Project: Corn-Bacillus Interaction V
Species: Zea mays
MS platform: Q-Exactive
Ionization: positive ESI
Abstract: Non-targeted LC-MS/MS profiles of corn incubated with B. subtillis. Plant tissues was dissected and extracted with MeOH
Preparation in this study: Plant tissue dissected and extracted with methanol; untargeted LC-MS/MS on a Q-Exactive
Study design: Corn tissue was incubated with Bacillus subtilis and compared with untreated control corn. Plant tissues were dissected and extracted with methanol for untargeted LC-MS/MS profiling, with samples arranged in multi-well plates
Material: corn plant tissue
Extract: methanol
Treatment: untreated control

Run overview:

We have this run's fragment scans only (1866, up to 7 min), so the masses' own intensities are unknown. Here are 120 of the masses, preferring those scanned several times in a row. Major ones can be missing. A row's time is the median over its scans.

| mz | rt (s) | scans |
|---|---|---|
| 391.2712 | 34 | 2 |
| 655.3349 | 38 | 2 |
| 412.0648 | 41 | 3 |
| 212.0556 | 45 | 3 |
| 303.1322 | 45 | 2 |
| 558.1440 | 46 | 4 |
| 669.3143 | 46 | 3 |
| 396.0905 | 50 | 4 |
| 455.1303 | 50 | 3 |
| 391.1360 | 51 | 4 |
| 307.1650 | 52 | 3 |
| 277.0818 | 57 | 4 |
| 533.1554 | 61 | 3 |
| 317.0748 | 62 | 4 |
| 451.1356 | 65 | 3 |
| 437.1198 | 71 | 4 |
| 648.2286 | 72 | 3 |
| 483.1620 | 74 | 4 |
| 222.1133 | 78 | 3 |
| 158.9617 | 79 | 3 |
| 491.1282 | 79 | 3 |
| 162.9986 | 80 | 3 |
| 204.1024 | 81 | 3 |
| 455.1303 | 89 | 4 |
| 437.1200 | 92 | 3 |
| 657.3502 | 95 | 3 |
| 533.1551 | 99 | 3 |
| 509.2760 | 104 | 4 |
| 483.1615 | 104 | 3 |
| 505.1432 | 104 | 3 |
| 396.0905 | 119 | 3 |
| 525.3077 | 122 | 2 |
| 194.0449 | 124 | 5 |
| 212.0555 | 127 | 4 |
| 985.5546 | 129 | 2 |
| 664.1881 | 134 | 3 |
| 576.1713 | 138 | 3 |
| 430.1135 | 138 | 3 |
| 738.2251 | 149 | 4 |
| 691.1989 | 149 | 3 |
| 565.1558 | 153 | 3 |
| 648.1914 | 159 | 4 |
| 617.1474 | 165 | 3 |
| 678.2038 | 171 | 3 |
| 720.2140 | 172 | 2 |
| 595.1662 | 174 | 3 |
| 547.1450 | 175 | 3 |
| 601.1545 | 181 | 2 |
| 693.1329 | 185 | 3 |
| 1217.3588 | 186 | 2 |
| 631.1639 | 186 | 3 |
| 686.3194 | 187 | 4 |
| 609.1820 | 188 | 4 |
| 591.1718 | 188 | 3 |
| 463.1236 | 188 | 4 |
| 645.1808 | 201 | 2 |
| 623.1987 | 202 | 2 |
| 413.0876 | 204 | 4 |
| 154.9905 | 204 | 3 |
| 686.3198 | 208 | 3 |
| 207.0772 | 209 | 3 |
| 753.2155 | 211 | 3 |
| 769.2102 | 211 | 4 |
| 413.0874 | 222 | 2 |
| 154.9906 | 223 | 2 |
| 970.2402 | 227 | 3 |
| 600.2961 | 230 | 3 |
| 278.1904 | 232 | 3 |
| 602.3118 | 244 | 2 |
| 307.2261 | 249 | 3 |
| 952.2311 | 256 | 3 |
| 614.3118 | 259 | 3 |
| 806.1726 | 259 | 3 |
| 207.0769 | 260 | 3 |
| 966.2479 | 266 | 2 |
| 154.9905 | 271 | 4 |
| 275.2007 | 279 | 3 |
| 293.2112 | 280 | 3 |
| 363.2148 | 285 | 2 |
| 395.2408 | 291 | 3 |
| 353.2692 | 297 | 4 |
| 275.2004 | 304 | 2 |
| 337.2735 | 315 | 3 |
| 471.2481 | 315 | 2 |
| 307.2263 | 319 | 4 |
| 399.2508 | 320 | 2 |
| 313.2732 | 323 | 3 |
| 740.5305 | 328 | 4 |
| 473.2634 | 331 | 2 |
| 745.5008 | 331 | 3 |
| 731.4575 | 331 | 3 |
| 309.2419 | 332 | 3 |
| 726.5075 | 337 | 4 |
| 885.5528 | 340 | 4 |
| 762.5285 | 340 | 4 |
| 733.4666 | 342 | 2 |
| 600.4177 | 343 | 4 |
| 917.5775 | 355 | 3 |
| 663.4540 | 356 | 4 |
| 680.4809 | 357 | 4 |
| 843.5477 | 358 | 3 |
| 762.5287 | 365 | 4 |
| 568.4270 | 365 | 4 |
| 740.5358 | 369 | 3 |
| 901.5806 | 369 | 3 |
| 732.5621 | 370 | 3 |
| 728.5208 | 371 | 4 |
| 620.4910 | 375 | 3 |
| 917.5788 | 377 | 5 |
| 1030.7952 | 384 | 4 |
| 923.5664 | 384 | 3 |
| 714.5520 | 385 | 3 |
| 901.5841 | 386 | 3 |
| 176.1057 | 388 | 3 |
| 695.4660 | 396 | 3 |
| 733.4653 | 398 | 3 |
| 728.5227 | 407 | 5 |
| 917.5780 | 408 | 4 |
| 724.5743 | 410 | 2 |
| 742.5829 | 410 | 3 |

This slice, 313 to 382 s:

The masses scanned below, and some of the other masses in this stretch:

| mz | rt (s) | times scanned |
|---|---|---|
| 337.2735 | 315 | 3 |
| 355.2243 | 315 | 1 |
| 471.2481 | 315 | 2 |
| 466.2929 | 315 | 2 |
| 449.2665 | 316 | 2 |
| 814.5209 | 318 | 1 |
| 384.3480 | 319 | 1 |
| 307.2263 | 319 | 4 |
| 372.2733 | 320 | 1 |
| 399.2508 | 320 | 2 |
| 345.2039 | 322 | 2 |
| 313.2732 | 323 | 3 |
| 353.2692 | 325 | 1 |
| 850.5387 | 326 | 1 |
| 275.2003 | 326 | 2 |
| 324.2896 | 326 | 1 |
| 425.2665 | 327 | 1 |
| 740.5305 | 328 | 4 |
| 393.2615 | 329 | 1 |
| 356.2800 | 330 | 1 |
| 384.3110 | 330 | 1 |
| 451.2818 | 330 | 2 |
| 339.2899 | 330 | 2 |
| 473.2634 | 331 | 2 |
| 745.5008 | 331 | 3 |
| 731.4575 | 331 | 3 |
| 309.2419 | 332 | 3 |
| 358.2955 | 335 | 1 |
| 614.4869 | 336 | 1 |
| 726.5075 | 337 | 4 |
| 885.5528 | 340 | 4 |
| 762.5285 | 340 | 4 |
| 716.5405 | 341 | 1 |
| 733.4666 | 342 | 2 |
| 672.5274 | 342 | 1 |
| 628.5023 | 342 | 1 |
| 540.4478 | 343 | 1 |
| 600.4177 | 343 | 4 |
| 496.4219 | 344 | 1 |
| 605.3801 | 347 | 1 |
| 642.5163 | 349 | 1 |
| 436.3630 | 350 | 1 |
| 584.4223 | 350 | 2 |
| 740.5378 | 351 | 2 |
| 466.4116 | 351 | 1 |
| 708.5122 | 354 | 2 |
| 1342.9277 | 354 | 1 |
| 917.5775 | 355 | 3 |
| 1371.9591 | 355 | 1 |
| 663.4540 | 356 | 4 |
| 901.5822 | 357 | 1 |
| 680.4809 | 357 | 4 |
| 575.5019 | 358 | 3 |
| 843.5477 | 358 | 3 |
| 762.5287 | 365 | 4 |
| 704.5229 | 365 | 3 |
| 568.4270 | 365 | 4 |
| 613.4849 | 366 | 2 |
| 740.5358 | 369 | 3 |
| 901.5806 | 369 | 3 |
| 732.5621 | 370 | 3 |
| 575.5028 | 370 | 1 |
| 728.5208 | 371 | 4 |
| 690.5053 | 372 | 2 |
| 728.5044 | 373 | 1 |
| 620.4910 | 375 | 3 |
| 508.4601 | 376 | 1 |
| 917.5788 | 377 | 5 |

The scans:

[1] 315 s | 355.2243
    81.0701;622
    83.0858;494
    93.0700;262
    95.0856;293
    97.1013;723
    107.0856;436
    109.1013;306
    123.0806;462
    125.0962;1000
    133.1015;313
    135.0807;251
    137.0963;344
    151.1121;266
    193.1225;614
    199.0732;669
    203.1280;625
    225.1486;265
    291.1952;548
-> Tentative composition C21H32NaO3+.
Peak assignments: 291.1952 = C18H27O3+ loss of C3H5Na; 225.1486 = C13H21O3+; 199.0732 = C11H12NaO2+; 193.1225 = C12H17O2+; 151.1121 = C10H15O+; 137.0963 = C9H13O+; 135.0807 = C9H11O+; 133.1015 = C10H13+; 125.0962 = C8H13O+; 123.0806 = C8H11O+; 109.1013 = C8H13+; 107.0856 = C8H11+; 97.1013 = C7H13+; 95.0856 = C7H11+; 93.0700 = C7H9+; 83.0858 = C6H11+; 81.0701 = C6H9+
Possible structures for C21H32O3 [M+Na]+ (probability): Alfaxalone, CC(=O)C1CCC2C3CCC4CC(O)CCC4(C)C3C(=O)CC12C (0.31); 5beta-dihydrodeoxycorticosterone, CC12CCC(=O)CC1CCC1C2CCC2(C)C(C(=O)CO)CCC12 (0.03); other (0.66)

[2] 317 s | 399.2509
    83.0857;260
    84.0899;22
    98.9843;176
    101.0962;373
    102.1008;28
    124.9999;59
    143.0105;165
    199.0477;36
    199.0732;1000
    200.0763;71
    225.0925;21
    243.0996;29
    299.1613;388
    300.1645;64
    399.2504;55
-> [M+H]+, C18H39O7P, CCCCOCCOP(=O)(OCCOCCCC)OCCOCCCC, Tri(butoxyethyl)phosphate [level 2].
Peak assignments: 399.2504 = C18H40O7P+ (precursor); 299.1613 = C12H28O6P+; 243.0996 = C8H20O6P+; 199.0732 = C6H16O5P+; 143.0105 = C2H8O5P+; 124.9999 = C2H6O4P+; 101.0962 = C6H13O+; 98.9843 = H4O4P+; 83.0857 = C6H11+

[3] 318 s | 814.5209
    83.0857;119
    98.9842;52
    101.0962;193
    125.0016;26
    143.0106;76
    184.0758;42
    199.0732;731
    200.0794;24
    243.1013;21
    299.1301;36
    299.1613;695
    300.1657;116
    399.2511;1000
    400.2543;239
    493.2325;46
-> Appears at about the same time as scan 2, and together they fit one molecule, C18H39O7P, as [M+H]+ there and [2M+NH4]+ here. [2M+NH4]+ of C18H39O7P; best candidate, uncertain: Tri(butoxyethyl)phosphate, CCCCOCCOP(=O)(OCCOCCCC)OCCOCCCC. Likely class: Organic phosphoric acids and derivatives. This ion alone may not settle the call.
Peak assignments: 399.2511 = C18H40O7P+; 299.1613 = C12H28O6P+; 199.0732 = C6H16O5P+; 184.0758 = C12H10NO+; 143.0106 = C2H8O5P+; 101.0962 = C6H13O+; 98.9842 = H4O4P+; 83.0857 = C6H11+

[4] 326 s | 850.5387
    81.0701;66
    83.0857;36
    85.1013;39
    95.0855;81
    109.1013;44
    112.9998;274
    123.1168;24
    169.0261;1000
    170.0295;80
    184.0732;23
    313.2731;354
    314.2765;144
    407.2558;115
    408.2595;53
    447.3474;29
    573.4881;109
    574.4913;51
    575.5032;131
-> Fragments with one fitting formula: 95.0855 C7H11+, 81.0701 C6H9+.

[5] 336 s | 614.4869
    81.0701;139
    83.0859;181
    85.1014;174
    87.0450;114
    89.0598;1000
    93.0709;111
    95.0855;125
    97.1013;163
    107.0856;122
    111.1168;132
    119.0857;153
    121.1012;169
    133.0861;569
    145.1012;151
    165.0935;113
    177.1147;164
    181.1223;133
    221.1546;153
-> C31H68NO10+; most likely C31H64O10 as [M+NH4]+. No structure assigned. Likely class: Organooxygen compounds.
Peak assignments: 221.1546 = C14H21O2+; 181.1223 = C11H17O2+; 177.1147 = C11H15NO+•; 145.1012 = C11H13+; 133.0861 = C6H13O3+; 121.1012 = C9H13+; 119.0857 = C9H11+; 111.1168 = C8H15+; 107.0856 = C8H11+; 97.1013 = C7H13+; 95.0855 = C7H11+; 93.0709 = C7H9+; 89.0598 = C4H9O2+; 87.0450 = C4H7O2+; 85.1014 = C6H13+; 83.0859 = C6H11+; 81.0701 = C6H9+
Possible structures for C31H64O10 [M+NH4]+ (probability): CCCCCCCCCCCCCOCCOCCOCCOCCOCCOCCOCCOCCOCCO (0.18); CC(C)CCCCCCCCCCOCCOCCOCCOCCOCCOCCOCCOCCOCCO (0.07); other (0.75)

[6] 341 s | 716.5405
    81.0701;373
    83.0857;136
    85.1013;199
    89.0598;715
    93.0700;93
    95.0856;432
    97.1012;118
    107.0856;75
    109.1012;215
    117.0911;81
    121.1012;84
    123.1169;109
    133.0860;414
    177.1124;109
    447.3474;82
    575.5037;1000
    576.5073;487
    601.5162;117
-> Fragments with one fitting formula: 133.0860 C6H13O3+, 123.1169 C9H15+, 121.1012 C9H13+, 117.0911 C6H13O2+, 109.1012 C8H13+, 107.0856 C8H11+, 97.1012 C7H13+, 95.0856 C7H11+, 93.0700 C7H9+, 89.0598 C4H9O2+, 85.1013 C6H13+, 83.0857 C6H11+, 81.0701 C6H9+. Often a marker: 133.0860 (polyethylene glycol unit), 89.0598 (polyethylene glycol unit); isomers are possible.

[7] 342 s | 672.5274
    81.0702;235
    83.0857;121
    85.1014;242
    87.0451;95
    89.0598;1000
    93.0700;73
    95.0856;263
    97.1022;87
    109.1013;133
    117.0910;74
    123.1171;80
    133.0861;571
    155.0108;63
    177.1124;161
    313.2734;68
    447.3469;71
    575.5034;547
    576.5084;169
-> Tentative composition C34H74NO11+.
Peak assignments: 313.2734 = C19H37O3+; 177.1124 = C8H17O4+; 133.0861 = C6H13O3+; 123.1171 = C9H15+; 117.0910 = C6H13O2+; 109.1013 = C8H13+; 97.1022 = C7H13+; 95.0856 = C7H11+; 93.0700 = C7H9+; 89.0598 = C4H9O2+; 87.0451 = C4H7O2+; 85.1014 = C6H13+; 83.0857 = C6H11+; 81.0702 = C6H9+
Possible structures for C34H70O11 [M+NH4]+ (probability): CCCCCCCCCCCCCCOCCOCCOCCOCCOCCOCCOCCOCCOCCOCCO (0.19); other (0.81)

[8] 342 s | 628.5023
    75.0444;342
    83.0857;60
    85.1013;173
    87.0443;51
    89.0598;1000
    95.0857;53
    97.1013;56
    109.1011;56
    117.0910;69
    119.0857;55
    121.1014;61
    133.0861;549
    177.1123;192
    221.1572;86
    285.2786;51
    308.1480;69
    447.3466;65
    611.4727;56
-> [M+NH4]+ of C32H66O10; a weak lead is CCCCCCCCCCCCCCOCCOCCOCCOCCOCCOCCOCCOCCOCCO or something close to it. Likely class: Organooxygen compounds.
Peak assignments: 611.4727 = C32H67O10+ loss of NH3; 285.2786 = C18H37O2+; 177.1123 = C8H17O4+; 133.0861 = C6H13O3+; 121.1014 = C9H13+; 119.0857 = C9H11+; 117.0910 = C6H13O2+; 109.1011 = C8H13+; 97.1013 = C7H13+; 95.0857 = C7H11+; 89.0598 = C4H9O2+; 87.0443 = C4H7O2+; 85.1013 = C6H13+; 83.0857 = C6H11+; 75.0444 = C3H7O2+

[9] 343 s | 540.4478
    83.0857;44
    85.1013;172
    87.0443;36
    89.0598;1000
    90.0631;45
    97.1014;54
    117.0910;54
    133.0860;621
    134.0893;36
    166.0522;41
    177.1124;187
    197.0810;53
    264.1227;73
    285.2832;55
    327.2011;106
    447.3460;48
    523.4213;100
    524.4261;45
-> [M+NH4]+ of C28H58O8; a weak lead is CCCCCCCCCCCCCCOCCOCCOCCOCCOCCOCCOCCO or something close to it.
Peak assignments: 523.4213 = C28H59O8+ loss of NH3; 327.2011 = C14H31O8+; 197.0810 = C10H13O4+; 117.0910 = C6H13O2+; 97.1014 = C7H13+; 85.1013 = C6H13+; 83.0857 = C6H11+

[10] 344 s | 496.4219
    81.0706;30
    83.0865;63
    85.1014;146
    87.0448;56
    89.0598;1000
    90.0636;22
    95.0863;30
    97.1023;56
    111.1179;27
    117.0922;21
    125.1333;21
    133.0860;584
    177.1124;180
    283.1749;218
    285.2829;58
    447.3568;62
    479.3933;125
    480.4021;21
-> Fragments with one fitting formula: 133.0860 C6H13O3+, 89.0598 C4H9O2+, 87.0448 C4H7O2+, 85.1014 C6H13+. Often a marker: 133.0860 (polyethylene glycol unit), 89.0598 (polyethylene glycol unit); isomers are possible.

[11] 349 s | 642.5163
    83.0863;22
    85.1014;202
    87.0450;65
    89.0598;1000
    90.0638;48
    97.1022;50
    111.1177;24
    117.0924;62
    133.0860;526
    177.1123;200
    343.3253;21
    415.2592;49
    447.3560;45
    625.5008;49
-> [M+NH4]+ of C33H68O10; a weak lead is CCCCCCCCCCCCCCCOCCOCCOCCOCCOCCOCCOCCOCCOCCO or something close to it.
Peak assignments: 177.1123 = C8H17O4+; 133.0860 = C6H13O3+; 97.1022 = C7H13+; 89.0598 = C4H9O2+; 87.0450 = C4H7O2+; 85.1014 = C6H13+

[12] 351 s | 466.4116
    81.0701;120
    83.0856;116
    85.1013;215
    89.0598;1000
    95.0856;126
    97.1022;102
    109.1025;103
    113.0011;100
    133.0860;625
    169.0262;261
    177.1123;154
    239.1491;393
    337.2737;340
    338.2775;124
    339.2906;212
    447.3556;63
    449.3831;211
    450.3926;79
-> [M+NH4]+ of C25H52O6; a weak lead is CCCCCCCCCCCCCCCOCCOCCOCCOCCOCCO or something close to it. Likely class: Organooxygen compounds.
Peak assignments: 449.3831 = C25H53O6+ loss of NH3; 239.1491 = C10H23O6+; 97.1022 = C7H13+; 95.0856 = C7H11+; 85.1013 = C6H13+; 83.0856 = C6H11+; 81.0701 = C6H9+

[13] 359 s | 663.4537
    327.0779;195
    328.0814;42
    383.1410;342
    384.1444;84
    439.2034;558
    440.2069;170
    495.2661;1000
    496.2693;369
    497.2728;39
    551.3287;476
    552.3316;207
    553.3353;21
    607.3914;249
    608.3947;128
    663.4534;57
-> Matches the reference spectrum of Tris(2,4-di-tert-butylphenyl)phosphate. Formula C42H63O4P, ion [M+H]+, structure CC(C)(C)c1ccc(OP(=O)(Oc2ccc(C(C)(C)C)cc2C(C)(C)C)Oc2ccc(C(C)(C)C)cc2C(C)(C)C)c(C(C)(C)C)c1.
Peak assignments: 663.4534 = C42H64O4P+ (precursor); 607.3914 = C38H56O4P+ loss of C4H8; 551.3287 = C34H48O4P+; 495.2661 = C30H40O4P+; 439.2034 = C26H32O4P+; 383.1410 = C22H24O4P+; 327.0779 = C18H16O4P+

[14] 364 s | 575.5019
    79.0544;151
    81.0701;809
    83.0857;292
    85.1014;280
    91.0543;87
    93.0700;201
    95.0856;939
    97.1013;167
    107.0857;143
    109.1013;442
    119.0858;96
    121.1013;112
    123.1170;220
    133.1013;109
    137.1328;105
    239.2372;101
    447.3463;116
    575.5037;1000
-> Candidate ion formulas, none certain: C37H67O4+ 0.62. Assuming C37H67O4+: fragment formulas: 447.3463 C28H47O4+, 239.2372 C16H31O+, 137.1328 C10H17+, 133.1013 C10H13+, 123.1170 C9H15+, 121.1013 C9H13+, 119.0858 C9H11+, 109.1013 C8H13+, 107.0857 C8H11+, 97.1013 C7H13+, 95.0856 C7H11+, 93.0700 C7H9+, 91.0543 C7H7+, 85.1014 C6H13+, 83.0857 C6H11+, 81.0701 C6H9+, 79.0544 C6H7+.

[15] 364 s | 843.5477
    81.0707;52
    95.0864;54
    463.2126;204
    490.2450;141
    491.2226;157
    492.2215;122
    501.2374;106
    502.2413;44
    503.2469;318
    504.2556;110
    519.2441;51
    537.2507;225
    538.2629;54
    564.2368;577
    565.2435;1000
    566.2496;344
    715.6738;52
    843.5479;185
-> Fragments with one fitting formula: 95.0864 C7H11+, 81.0707 C6H9+.

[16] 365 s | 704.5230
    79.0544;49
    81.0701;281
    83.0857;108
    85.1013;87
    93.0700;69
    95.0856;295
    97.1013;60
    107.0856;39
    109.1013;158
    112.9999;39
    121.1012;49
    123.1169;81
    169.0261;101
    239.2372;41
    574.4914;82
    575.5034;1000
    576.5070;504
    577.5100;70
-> C38H75NO8P+; most likely C38H71O8P as [M+NH4]+. No structure assigned.
Peak assignments: 575.5034 = C37H67O4+; 239.2372 = C16H31O+; 169.0261 = C4H10O5P+; 123.1169 = C9H15+; 121.1012 = C9H13+; 109.1013 = C8H13+; 97.1013 = C7H13+; 95.0856 = C7H11+; 93.0700 = C7H9+; 85.1013 = C6H13+; 83.0857 = C6H11+; 81.0701 = C6H9+; 79.0544 = C6H7+

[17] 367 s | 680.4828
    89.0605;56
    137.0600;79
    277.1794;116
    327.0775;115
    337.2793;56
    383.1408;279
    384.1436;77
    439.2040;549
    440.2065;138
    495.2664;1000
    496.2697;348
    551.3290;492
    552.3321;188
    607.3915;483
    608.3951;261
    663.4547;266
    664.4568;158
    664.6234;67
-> Appears at about the same time as scan 13, and together they fit one molecule, C42H63O4P, as [M+H]+ there and [M+NH4]+ here. Likely Tris(2,4-di-tert-butylphenyl)phosphate, CC(C)(C)c1ccc(OP(=O)(Oc2ccc(C(C)(C)C)cc2C(C)(C)C)Oc2ccc(C(C)(C)C)cc2C(C)(C)C)c(C(C)(C)C)c1 (C42H63O4P, [M+NH4]+).
Peak assignments: 663.4547 = C42H64O4P+ loss of NH3; 607.3915 = C38H56O4P+ loss of C4H11N; 551.3290 = C34H48O4P+; 495.2664 = C30H40O4P+; 439.2040 = C26H32O4P+; 383.1408 = C22H24O4P+; 327.0775 = C18H16O4P+
Possible structures for C42H63O4P [M+NH4]+ (probability): Tris(2,4-di-tert-butylphenyl)phosphate, CC(C)(C)c1ccc(OP(=O)(Oc2ccc(C(C)(C)C)cc2C(C)(C)C)Oc2ccc(C(C)(C)C)cc2C(C)(C)C)c(C(C)(C)C)c1 (0.84); other (0.16)

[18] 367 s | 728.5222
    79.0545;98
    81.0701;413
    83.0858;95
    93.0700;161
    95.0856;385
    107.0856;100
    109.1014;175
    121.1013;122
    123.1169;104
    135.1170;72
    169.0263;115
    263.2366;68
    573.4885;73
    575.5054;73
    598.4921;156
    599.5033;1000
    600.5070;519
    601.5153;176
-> Tentative composition C40H75NO8P+.
Peak assignments: 599.5033 = C39H67O4+; 575.5054 = C37H67O4+; 573.4885 = C37H65O4+; 263.2366 = C18H31O+; 169.0263 = C4H10O5P+; 135.1170 = C10H15+; 123.1169 = C9H15+; 121.1013 = C9H13+; 109.1014 = C8H13+; 107.0856 = C8H11+; 95.0856 = C7H11+; 93.0700 = C7H9+; 83.0858 = C6H11+; 81.0701 = C6H9+; 79.0545 = C6H7+

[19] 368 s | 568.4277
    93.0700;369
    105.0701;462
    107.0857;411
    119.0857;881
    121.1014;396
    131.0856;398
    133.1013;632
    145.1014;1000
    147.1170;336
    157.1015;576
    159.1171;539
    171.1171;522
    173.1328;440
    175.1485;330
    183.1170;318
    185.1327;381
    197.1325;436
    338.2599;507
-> Candidate ion formulas, none certain: C36H59NO2P+ 0.15. Fragments with one fitting formula: 173.1328 C13H17+, 171.1171 C13H15+, 159.1171 C12H15+, 157.1015 C12H13+, 147.1170 C11H15+, 145.1014 C11H13+, 133.1013 C10H13+, 131.0856 C10H11+, 121.1014 C9H13+, 119.0857 C9H11+, 107.0857 C8H11+, 105.0701 C8H9+, 93.0700 C7H9+.

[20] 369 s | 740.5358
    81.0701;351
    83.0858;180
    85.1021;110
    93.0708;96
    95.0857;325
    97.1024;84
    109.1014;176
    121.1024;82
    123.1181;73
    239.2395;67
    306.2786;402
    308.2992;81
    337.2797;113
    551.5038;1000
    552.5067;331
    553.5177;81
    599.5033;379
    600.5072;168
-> Fragments with one fitting formula: 109.1014 C8H13+, 95.0857 C7H11+, 93.0708 C7H9+, 83.0858 C6H11+, 81.0701 C6H9+.

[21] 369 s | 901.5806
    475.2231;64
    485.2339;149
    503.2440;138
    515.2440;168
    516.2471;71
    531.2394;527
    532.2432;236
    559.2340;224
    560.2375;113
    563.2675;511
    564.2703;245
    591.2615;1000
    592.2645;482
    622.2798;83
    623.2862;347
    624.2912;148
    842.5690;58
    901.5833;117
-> Tentative composition C56H77N4O6+. This scan alone may not settle the call.
Peak assignments: 901.5833 = C56H77N4O6+ (precursor); 623.2862 = C36H39N4O6+; 591.2615 = C35H35N4O5+; 563.2675 = C34H35N4O4+; 559.2340 = C34H31N4O4+; 531.2394 = C33H31N4O3+; 475.2231 = C28H31N2O5+
Possible structures for C56H76N4O6 [M+H]+ (probability): C=CC1=C(C)C2=NC1=CC1=NC(=CC3=C(C)C4=C(O)C(OC)(C(=O)OC)C(=C5NC(=C2)C(C)C5CCC(=O)OCC=C(C)CCCC(C)CCCC(C)CCCC(C)C)C4=N3)C(CC)=C1C (0.12); other (0.88)

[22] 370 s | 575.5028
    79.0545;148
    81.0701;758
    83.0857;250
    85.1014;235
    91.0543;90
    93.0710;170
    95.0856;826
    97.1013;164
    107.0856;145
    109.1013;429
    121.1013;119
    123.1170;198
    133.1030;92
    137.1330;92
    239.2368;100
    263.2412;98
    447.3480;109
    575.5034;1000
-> Tentative composition C37H67O4+.
Peak assignments: 575.5034 = C37H67O4+ (precursor); 447.3480 = C28H47O4+; 239.2368 = C16H31O+; 137.1330 = C10H17+; 123.1170 = C9H15+; 121.1013 = C9H13+; 109.1013 = C8H13+; 107.0856 = C8H11+; 97.1013 = C7H13+; 95.0856 = C7H11+; 91.0543 = C7H7+; 85.1014 = C6H13+; 83.0857 = C6H11+; 81.0701 = C6H9+; 79.0545 = C6H7+

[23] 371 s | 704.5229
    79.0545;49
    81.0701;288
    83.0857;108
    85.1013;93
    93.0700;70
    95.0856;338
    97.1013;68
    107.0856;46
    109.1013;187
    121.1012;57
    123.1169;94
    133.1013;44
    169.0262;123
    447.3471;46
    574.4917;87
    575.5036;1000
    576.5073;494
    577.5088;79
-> C38H75NO8P+; most likely C38H71O8P as [M+NH4]+. No structure assigned.
Peak assignments: 575.5036 = C37H67O4+; 169.0262 = C4H10O5P+; 133.1013 = C10H13+; 123.1169 = C9H15+; 121.1012 = C9H13+; 109.1013 = C8H13+; 107.0856 = C8H11+; 97.1013 = C7H13+; 95.0856 = C7H11+; 93.0700 = C7H9+; 85.1013 = C6H13+; 83.0857 = C6H11+; 81.0701 = C6H9+; 79.0545 = C6H7+

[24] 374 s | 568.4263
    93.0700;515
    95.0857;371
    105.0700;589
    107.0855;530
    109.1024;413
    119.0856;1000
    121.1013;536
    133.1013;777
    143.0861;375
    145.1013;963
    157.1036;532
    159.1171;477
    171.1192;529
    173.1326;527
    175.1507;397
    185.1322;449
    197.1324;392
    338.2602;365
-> Candidate ion formulas, none certain: C38H54N3O+ 0.10. Fragments with one fitting formula: 173.1326 C13H17+, 159.1171 C12H15+, 145.1013 C11H13+, 143.0861 C11H11+, 133.1013 C10H13+, 121.1013 C9H13+, 119.0856 C9H11+, 107.0855 C8H11+, 105.0700 C8H9+, 95.0857 C7H11+, 93.0700 C7H9+.

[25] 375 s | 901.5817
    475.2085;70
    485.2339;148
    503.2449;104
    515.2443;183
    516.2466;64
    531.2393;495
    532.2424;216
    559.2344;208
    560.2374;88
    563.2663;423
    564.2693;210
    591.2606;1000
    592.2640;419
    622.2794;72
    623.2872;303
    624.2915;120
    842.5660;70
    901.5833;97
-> C56H77N4O6+; most likely C56H76N4O6 as [M+H]+. No structure assigned.
Peak assignments: 901.5833 = C56H77N4O6+ (precursor); 623.2872 = C36H39N4O6+; 591.2606 = C35H35N4O5+; 563.2663 = C34H35N4O4+; 559.2344 = C34H31N4O4+; 531.2393 = C33H31N4O3+
Possible structures for C56H76N4O6 [M+H]+ (probability): C=CC1=C(C)C2=NC1=CC1=NC(=CC3=C(C)C4=C(O)C(OC)(C(=O)OC)C(=C5NC(=C2)C(C)C5CCC(=O)OCC=C(C)CCCC(C)CCCC(C)CCCC(C)C)C4=N3)C(CC)=C1C (0.19); other (0.81)

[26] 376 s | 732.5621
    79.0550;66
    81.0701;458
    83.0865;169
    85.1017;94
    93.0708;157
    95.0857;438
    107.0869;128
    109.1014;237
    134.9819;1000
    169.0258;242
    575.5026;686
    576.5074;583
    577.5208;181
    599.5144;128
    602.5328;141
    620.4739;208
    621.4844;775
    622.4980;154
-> Fragments with one fitting formula: 109.1014 C8H13+, 95.0857 C7H11+, 85.1017 C6H13+, 81.0701 C6H9+, 79.0550 C6H7+.

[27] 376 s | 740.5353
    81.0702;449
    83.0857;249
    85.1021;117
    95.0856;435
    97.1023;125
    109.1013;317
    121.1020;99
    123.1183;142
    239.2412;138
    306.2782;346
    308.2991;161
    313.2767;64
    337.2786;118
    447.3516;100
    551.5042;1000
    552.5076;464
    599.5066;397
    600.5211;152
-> Tentative composition C41H74NO10+. This scan alone may not settle the call.
Peak assignments: 600.5211 = C35H70NO6+; 599.5066 = C39H67O4+; 551.5042 = C35H67O4+; 306.2782 = C20H36NO+; 121.1020 = C9H13+; 109.1013 = C8H13+; 95.0856 = C7H11+; 85.1021 = C6H13+; 83.0857 = C6H11+; 81.0702 = C6H9+

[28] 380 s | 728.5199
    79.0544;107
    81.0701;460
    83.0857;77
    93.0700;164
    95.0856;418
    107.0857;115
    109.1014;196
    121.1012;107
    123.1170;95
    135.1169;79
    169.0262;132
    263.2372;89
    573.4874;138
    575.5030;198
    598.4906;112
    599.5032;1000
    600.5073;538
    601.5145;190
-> [M+NH4]+ of C40H71O8P; probably CCCCCC=CCC=CCCCCCCCC(=O)OCC(COP(=O)(O)OC)OC(=O)CCCCCCCC=CCC=CCCCCC or a near isomer.
Peak assignments: 599.5032 = C39H67O4+; 575.5030 = C37H67O4+; 573.4874 = C37H65O4+; 263.2372 = C18H31O+; 169.0262 = C4H10O5P+; 135.1169 = C10H15+; 123.1170 = C9H15+; 121.1012 = C9H13+; 109.1014 = C8H13+; 107.0857 = C8H11+; 95.0856 = C7H11+; 93.0700 = C7H9+; 83.0857 = C6H11+; 81.0701 = C6H9+; 79.0544 = C6H7+

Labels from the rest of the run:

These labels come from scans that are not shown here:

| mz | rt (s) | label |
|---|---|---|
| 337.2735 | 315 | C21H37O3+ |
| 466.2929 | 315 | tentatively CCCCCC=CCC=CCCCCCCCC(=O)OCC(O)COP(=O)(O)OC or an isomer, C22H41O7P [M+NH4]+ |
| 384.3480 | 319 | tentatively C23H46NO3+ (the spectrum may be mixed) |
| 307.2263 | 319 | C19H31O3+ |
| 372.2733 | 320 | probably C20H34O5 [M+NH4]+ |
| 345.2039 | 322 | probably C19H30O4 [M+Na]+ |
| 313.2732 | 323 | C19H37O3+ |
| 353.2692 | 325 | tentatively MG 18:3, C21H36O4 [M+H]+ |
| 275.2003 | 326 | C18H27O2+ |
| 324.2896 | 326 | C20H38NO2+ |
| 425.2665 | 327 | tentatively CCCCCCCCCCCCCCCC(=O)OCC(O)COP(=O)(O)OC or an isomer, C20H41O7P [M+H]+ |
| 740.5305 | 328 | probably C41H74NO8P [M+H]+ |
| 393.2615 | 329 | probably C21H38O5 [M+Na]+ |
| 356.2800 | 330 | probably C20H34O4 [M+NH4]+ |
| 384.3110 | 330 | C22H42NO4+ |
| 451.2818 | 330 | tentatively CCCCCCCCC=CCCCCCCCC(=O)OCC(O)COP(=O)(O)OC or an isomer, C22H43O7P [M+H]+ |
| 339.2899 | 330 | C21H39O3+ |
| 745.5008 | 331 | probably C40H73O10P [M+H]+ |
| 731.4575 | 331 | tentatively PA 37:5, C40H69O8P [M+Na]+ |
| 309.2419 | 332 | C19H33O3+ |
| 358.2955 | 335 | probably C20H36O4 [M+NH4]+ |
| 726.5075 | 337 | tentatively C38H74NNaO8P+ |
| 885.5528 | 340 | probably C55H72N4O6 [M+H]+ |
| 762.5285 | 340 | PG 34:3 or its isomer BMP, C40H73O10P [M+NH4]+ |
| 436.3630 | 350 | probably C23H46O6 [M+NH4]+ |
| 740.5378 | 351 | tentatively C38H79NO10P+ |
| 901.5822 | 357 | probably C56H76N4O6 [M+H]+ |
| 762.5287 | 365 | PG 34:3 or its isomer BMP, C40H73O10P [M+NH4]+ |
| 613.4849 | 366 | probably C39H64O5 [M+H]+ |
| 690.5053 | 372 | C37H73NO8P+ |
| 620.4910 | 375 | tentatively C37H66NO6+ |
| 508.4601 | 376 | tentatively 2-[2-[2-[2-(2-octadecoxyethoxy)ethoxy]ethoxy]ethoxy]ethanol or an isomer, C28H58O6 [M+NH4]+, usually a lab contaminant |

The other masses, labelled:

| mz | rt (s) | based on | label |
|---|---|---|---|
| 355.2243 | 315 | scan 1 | tentatively C21H32NaO3+ |
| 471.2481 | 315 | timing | probably [M+Na]+ of the molecule that gives 466.2929 (tentatively CCCCCC=CCC=CCCCCCCCC(=O)OCC(O)COP(=O)(O)OC or an isomer) |
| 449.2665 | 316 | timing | probably [M+H]+ of the molecule that gives 466.2929 (tentatively CCCCCC=CCC=CCCCCCCCC(=O)OCC(O)COP(=O)(O)OC or an isomer) |
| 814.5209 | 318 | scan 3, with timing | probably [2M+NH4]+ of the molecule that gives 399.2508 (putatively Tri(butoxyethyl)phosphate), usually a lab contaminant |
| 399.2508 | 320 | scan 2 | putatively Tri(butoxyethyl)phosphate, C18H39O7P [M+H]+, usually a lab contaminant |
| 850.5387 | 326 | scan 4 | unknown |
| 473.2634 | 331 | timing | probably [M+Na]+ of the molecule that gives 451.2818 (tentatively CCCCCCCCC=CCCCCCCCC(=O)OCC(O)COP(=O)(O)OC or an isomer) |
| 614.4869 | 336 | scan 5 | probably C31H64O10 [M+NH4]+ |
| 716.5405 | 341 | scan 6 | unknown |
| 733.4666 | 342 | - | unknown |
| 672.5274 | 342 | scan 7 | tentatively C34H74NO11+ |
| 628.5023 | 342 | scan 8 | tentatively CCCCCCCCCCCCCCOCCOCCOCCOCCOCCOCCOCCOCCOCCO or an isomer, C32H66O10 [M+NH4]+, usually a lab contaminant |
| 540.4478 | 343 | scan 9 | tentatively CCCCCCCCCCCCCCOCCOCCOCCOCCOCCOCCOCCO or an isomer, C28H58O8 [M+NH4]+, usually a lab contaminant |
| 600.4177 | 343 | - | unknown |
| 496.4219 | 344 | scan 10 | unknown |
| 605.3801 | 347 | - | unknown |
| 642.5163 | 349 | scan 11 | tentatively CCCCCCCCCCCCCCCOCCOCCOCCOCCOCCOCCOCCOCCOCCO or an isomer, C33H68O10 [M+NH4]+, usually a lab contaminant |
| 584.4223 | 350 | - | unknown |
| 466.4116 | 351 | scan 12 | tentatively CCCCCCCCCCCCCCCOCCOCCOCCOCCOCCO or an isomer, C25H52O6 [M+NH4]+, usually a lab contaminant |
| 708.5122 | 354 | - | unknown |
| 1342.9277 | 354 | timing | probably [2M+NH4]+ of the molecule that gives 663.4540 (putatively Tris(2,4-di-tert-butylphenyl)phosphate), usually a lab contaminant |
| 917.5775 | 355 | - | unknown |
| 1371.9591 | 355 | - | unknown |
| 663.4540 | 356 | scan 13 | putatively Tris(2,4-di-tert-butylphenyl)phosphate, C42H63O4P [M+H]+, usually a lab contaminant |
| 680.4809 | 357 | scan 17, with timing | probably [M+NH4]+ of the molecule that gives 663.4540 (putatively Tris(2,4-di-tert-butylphenyl)phosphate), usually a lab contaminant |
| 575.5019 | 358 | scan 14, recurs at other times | unknown (perhaps background, or a peak's tail) |
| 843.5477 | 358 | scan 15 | unknown |
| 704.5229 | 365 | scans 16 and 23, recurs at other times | probably C38H71O8P [M+NH4]+ (perhaps background, or a peak's tail) |
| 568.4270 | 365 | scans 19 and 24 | unknown |
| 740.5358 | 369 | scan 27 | tentatively C41H74NO10+ |
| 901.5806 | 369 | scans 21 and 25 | probably C56H76N4O6 [M+H]+ |
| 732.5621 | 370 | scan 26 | unknown |
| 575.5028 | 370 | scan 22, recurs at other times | tentatively C37H67O4+ (perhaps background, or a peak's tail) |
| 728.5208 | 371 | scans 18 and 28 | likely CCCCCC=CCC=CCCCCCCCC(=O)OCC(COP(=O)(O)OC)OC(=O)CCCCCCCC=CCC=CCCCCC or an isomer, C40H71O8P [M+NH4]+ |
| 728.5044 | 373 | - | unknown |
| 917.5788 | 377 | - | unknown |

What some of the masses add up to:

- At 315 s, 3 masses probably come from one molecule, tentatively CCCCCC=CCC=CCCCCCCCC(=O)OCC(O)COP(=O)(O)OC or an isomer (C22H41O7P): 466.2929 [M+NH4]+, 449.2665 [M+H]+ and 471.2481 [M+Na]+.
- At 320 s, 2 masses probably come from one molecule, putatively Tri(butoxyethyl)phosphate (C18H39O7P), usually a lab contaminant: 399.2508 [M+H]+ and 814.5209 [2M+NH4]+.
- At 330 s, 2 masses probably come from one molecule, tentatively CCCCCCCCC=CCCCCCCCC(=O)OCC(O)COP(=O)(O)OC or an isomer (C22H43O7P): 451.2818 [M+H]+ and 473.2634 [M+Na]+.
- At 356 s, 3 masses probably come from one molecule, putatively Tris(2,4-di-tert-butylphenyl)phosphate (C42H63O4P), usually a lab contaminant: 663.4540 [M+H]+, 680.4809 [M+NH4]+ and 1342.9277 [2M+NH4]+.